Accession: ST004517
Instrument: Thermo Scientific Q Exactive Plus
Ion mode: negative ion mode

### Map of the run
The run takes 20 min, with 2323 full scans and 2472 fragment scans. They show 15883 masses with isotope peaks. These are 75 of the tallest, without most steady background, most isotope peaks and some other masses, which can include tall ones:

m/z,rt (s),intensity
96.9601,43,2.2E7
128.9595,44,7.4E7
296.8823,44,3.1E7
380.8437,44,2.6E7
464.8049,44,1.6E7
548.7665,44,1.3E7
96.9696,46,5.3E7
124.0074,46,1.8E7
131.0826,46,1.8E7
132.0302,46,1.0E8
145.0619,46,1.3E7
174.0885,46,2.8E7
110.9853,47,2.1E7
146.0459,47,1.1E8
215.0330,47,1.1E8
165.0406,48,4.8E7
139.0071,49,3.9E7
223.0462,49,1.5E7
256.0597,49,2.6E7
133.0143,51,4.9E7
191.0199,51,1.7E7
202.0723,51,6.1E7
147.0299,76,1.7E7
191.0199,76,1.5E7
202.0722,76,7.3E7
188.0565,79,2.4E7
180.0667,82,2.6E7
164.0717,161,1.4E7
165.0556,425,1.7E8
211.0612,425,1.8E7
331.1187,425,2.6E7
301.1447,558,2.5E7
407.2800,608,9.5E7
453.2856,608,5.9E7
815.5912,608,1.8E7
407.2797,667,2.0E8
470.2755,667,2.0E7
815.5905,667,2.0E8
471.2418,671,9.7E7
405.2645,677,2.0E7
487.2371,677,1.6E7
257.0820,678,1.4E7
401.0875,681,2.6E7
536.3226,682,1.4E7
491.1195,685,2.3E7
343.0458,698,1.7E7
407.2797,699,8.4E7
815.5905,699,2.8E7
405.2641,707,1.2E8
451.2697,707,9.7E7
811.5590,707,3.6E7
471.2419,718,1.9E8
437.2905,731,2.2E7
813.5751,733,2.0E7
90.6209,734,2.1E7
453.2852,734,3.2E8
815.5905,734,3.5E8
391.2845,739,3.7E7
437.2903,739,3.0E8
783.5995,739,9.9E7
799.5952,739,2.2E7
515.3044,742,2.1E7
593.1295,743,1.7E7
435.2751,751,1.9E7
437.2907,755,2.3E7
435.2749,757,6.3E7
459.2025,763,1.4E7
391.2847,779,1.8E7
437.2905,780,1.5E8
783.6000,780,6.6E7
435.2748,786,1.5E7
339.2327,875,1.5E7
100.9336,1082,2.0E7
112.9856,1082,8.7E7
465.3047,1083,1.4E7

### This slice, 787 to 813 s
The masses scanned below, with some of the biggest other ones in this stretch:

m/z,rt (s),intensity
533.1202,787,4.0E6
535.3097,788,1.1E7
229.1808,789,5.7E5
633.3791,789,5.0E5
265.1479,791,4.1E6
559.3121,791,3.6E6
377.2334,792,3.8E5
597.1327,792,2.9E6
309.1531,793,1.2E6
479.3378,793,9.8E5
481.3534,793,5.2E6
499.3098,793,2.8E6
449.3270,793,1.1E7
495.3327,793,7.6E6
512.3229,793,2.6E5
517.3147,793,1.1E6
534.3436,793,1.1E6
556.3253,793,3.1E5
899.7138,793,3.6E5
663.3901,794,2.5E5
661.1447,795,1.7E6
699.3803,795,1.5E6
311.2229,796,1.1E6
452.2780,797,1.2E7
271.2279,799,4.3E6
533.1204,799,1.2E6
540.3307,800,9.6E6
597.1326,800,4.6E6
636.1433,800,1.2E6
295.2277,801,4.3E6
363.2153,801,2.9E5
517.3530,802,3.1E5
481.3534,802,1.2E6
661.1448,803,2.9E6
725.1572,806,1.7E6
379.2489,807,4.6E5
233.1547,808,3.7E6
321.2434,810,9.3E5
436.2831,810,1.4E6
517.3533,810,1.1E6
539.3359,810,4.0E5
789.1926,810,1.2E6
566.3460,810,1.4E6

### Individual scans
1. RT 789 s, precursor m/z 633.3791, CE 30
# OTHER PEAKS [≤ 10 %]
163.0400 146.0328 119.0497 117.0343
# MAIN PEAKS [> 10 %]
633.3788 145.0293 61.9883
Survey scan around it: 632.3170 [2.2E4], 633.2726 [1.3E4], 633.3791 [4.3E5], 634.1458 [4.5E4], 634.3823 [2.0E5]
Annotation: Ion formula C39H53O7-; adduct and structure open. Confidence 1.00.
Annotated peaks: 117.0343: C8H5O-; 145.0293: C9H5O2-; 633.3788: precursor

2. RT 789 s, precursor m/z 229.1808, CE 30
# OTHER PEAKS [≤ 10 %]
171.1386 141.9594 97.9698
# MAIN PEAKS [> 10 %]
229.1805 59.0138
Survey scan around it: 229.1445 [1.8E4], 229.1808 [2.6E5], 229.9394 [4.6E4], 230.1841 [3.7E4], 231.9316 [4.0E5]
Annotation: Likely formula C13H26O3 ([M-H]-, ion C13H25O3-). Confidence 0.99.
Candidates for C13H26O3 [M-H]-, with the chance of each: 0.13 3-Hydroxytridecanoic acid, CCCCCCCCCCC(O)CC(=O)O; 0.87 something else
Annotated peaks: 59.0138: C2H3O2-; 229.1805: precursor

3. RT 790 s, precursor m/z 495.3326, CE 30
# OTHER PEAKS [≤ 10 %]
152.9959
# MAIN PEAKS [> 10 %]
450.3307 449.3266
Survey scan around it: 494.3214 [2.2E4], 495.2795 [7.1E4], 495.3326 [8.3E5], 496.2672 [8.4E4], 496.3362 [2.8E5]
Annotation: Ion formula C28H47O7-; adduct and structure open. Confidence 0.97.
Annotated peaks: 449.3266: C27H45O5- (loss of CH2O2)

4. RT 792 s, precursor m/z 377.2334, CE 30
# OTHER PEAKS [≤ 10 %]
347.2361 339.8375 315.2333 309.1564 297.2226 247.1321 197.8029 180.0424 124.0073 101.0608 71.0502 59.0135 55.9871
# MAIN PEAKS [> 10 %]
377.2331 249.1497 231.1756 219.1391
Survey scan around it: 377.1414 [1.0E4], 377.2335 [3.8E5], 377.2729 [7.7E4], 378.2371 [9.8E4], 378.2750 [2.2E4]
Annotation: Ion formula C22H33O5-; adduct and structure open. Confidence 0.93.
Annotated peaks: 59.0135: C2H3O2-; 71.0502: C4H7O-; 101.0608: C5H9O2-; 180.0424: C9H8O4-•; 219.1391: C14H19O2-; 231.1756: C16H23O-; 249.1497: C15H21O3-; 297.2226: C21H29O- (loss of CH4O4); 315.2333: C21H31O2- (loss of CH2O3); 377.2331: precursor

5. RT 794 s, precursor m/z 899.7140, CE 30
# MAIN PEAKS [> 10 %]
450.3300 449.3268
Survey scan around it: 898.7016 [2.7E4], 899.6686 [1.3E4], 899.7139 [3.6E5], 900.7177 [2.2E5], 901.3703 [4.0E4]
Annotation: Tentative composition C59H95O6-. Confidence 0.50.
Annotated peaks: 449.3268: C27H45O5-

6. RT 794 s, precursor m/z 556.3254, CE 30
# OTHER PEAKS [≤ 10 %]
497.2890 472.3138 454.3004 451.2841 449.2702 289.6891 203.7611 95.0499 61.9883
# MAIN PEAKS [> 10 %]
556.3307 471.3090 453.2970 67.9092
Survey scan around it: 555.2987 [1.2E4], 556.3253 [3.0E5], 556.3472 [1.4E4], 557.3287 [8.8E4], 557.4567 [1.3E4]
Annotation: Level 4: C25H51NO10P-.
Annotated peaks: 95.0499: C6H7O-; 451.2841: C22H44O7P-; 453.2970: C22H46O7P-; 471.3090: C22H48O8P- (loss of C3H3NO2); 497.2890: C23H46O9P- (loss of C2H5NO); 556.3307: precursor

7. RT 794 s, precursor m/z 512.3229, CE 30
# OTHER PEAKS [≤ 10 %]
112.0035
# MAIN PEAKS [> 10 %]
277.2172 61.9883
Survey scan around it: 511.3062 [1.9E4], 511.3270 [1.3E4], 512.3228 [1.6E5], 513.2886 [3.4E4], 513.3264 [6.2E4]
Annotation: Elutes with scan 3, and together they fit one molecule, C27H46O5, as [M+HCOO]- there and [M+NO3]- here. Going by this scan only: Tentative composition C25H47NNaO8-. This ion alone may not settle the call. Confidence 0.57.
Annotated peaks: 112.0035: C4H2NO3-; 277.2172: C18H29O2-

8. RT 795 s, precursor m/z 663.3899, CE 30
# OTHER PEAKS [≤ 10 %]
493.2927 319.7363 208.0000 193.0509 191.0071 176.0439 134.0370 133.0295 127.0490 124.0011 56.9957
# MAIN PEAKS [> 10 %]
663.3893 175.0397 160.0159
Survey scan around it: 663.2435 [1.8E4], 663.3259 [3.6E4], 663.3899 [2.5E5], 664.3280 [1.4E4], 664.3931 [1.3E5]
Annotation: Likely formula C40H56O8 ([M-H]-, ion C40H55O8-). Confidence 0.94.
Candidates for C40H56O8 [M-H]-, with the chance of each: 0.08 3-O-trans-Feruloyleuscaphic acid, COc1cc(C=CC(=O)OC2C(O)CC3(C)C(CCC4(C)C3CC=C3C5C(C(=O)O)(CCC(C)C5(C)O)CCC34C)C2(C)C)ccc1O; 0.04 COc1cc(C=CC(=O)OCC2(C)C(O)CCC3(C)C2CCC2(C)C3CC=C3C4C(C(=O)O)(CCC(C)C4(C)O)CCC32C)ccc1O; 0.88 something else
Annotated peaks: 175.0397: C10H7O3-; 193.0509: C10H9O4-; 663.3893: precursor

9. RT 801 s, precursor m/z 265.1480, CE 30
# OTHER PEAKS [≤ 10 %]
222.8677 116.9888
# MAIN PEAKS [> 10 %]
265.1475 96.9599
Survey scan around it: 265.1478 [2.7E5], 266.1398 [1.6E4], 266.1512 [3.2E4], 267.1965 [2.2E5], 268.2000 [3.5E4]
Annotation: Likely formula C12H26O4S ([M-H]-, ion C12H25O4S-). Confidence 0.95. Likely class: Organic sulfuric acids and derivatives.
Annotated peaks: 96.9599: HO4S-; 265.1475: precursor

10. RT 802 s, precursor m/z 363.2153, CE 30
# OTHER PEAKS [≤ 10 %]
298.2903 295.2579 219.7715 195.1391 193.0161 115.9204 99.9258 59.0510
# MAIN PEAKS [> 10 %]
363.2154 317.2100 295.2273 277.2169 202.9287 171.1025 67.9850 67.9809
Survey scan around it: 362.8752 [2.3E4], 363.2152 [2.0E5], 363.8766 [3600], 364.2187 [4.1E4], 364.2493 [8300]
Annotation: Ion formula C19H32NaO5-; adduct and structure open. This ion alone may not settle the call. Confidence 0.92.
Annotated peaks: 59.0510: C3H7O-; 171.1025: C9H15O3-; 195.1391: C12H19O2-; 277.2169: C18H29O2- (loss of CH3NaO3); 295.2273: C18H31O3- (loss of CHNaO2); 317.2100: C18H30NaO3- (loss of CH2O2); 363.2154: precursor

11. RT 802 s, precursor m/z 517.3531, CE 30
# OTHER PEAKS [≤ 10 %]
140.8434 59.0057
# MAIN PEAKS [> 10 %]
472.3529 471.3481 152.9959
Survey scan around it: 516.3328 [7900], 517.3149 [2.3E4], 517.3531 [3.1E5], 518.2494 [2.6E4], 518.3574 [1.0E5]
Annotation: Ion formula C31H49O6-; adduct and structure open. Confidence 1.00.
Annotated peaks: 471.3481: C30H47O4- (loss of CH2O2)

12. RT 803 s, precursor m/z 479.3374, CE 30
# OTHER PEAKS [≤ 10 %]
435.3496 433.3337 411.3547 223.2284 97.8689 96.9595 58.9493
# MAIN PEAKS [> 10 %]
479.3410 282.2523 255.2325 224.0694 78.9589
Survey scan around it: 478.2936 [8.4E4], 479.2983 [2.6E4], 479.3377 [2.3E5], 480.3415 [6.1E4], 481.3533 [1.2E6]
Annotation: Ion formula C28H47O6-; adduct and structure open. Confidence 0.99.
Annotated peaks: 224.0694: C11H12O5-•; 255.2325: C16H31O2-; 479.3410: precursor

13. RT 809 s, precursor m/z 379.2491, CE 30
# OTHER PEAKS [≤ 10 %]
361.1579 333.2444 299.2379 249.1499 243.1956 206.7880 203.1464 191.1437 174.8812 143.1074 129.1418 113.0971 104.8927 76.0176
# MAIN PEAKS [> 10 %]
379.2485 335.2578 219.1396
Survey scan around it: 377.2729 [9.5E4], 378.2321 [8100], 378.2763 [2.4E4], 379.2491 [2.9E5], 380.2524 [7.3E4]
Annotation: Ion formula C22H35O5-; adduct and structure open. Confidence 1.00.
Annotated peaks: 113.0971: C7H13O-; 143.1074: C8H15O2-; 191.1437: C13H19O-; 219.1396: C14H19O2-; 243.1956: C14H27O3-; 249.1499: C15H21O3-; 299.2379: C21H31O- (loss of CH4O4); 333.2444: C21H33O3- (loss of CH2O2); 335.2578: C21H35O3- (loss of CO2); 379.2485: precursor

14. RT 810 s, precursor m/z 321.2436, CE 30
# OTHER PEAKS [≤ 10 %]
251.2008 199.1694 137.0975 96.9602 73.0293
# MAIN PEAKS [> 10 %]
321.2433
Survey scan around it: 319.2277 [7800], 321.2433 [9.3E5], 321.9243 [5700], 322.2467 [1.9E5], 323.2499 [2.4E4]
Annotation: Ion formula C20H33O3-; adduct and structure open. Confidence 0.97.
Annotated peaks: 73.0293: C3H5O2-; 137.0975: C9H13O-; 199.1694: C12H23O2-; 251.2008: C16H27O2- (loss of C4H6O); 321.2433: precursor

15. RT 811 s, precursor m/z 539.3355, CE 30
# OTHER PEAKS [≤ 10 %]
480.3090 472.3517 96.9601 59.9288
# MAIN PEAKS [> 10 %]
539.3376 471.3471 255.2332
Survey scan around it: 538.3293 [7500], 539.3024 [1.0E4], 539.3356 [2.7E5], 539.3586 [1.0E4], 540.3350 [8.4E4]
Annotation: Ion formula C31H48NaO6-; adduct and structure open. This ion alone may not settle the call. Confidence 0.97.
Annotated peaks: 255.2332: C16H31O2-; 471.3471: C30H47O4- (loss of CHNaO2); 539.3376: precursor

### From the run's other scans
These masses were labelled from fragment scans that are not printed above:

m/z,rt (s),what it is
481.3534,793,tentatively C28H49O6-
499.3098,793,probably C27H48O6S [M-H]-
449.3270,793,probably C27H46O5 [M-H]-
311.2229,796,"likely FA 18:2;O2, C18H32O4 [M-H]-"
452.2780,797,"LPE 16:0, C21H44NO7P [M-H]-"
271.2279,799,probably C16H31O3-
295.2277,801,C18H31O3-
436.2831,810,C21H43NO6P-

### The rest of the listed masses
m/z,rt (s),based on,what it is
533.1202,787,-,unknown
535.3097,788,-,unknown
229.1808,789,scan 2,probably C13H26O3 [M-H]-
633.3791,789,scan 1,C39H53O7-
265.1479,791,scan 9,probably C12H26O4S [M-H]-
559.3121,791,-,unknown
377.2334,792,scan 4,C22H33O5-
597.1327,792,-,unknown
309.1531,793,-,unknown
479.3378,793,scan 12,C28H47O6-
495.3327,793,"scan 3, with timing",probably [M+HCOO]- of the molecule that gives 449.3270 (C27H46O5)
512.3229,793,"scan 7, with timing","tentatively C25H47NNaO8-, though it may just be [M+NO3]- of the molecule that gives 449.3270 (C27H46O5)"
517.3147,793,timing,probably [M-H+HCOONa]- of the molecule that gives 449.3270 (C27H46O5)
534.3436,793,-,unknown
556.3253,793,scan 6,C25H51NO10P-
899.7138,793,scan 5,tentatively C59H95O6-
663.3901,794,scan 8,probably C40H56O8 [M-H]-
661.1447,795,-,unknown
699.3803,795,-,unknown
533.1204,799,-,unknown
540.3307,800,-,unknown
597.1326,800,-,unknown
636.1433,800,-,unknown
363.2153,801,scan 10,probably C19H32NaO5-
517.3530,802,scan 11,C31H49O6-
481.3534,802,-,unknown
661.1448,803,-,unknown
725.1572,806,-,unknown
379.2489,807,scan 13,C22H35O5-
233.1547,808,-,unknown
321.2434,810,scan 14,C20H33O3-
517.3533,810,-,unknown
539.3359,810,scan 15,probably C31H48NaO6-
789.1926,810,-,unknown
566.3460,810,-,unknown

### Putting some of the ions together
- At 793 s, 3 masses probably come from one molecule, C27H46O5: 449.3270 [M-H]-, 495.3327 [M+HCOO]- and 517.3147 [M-H+HCOONa]-.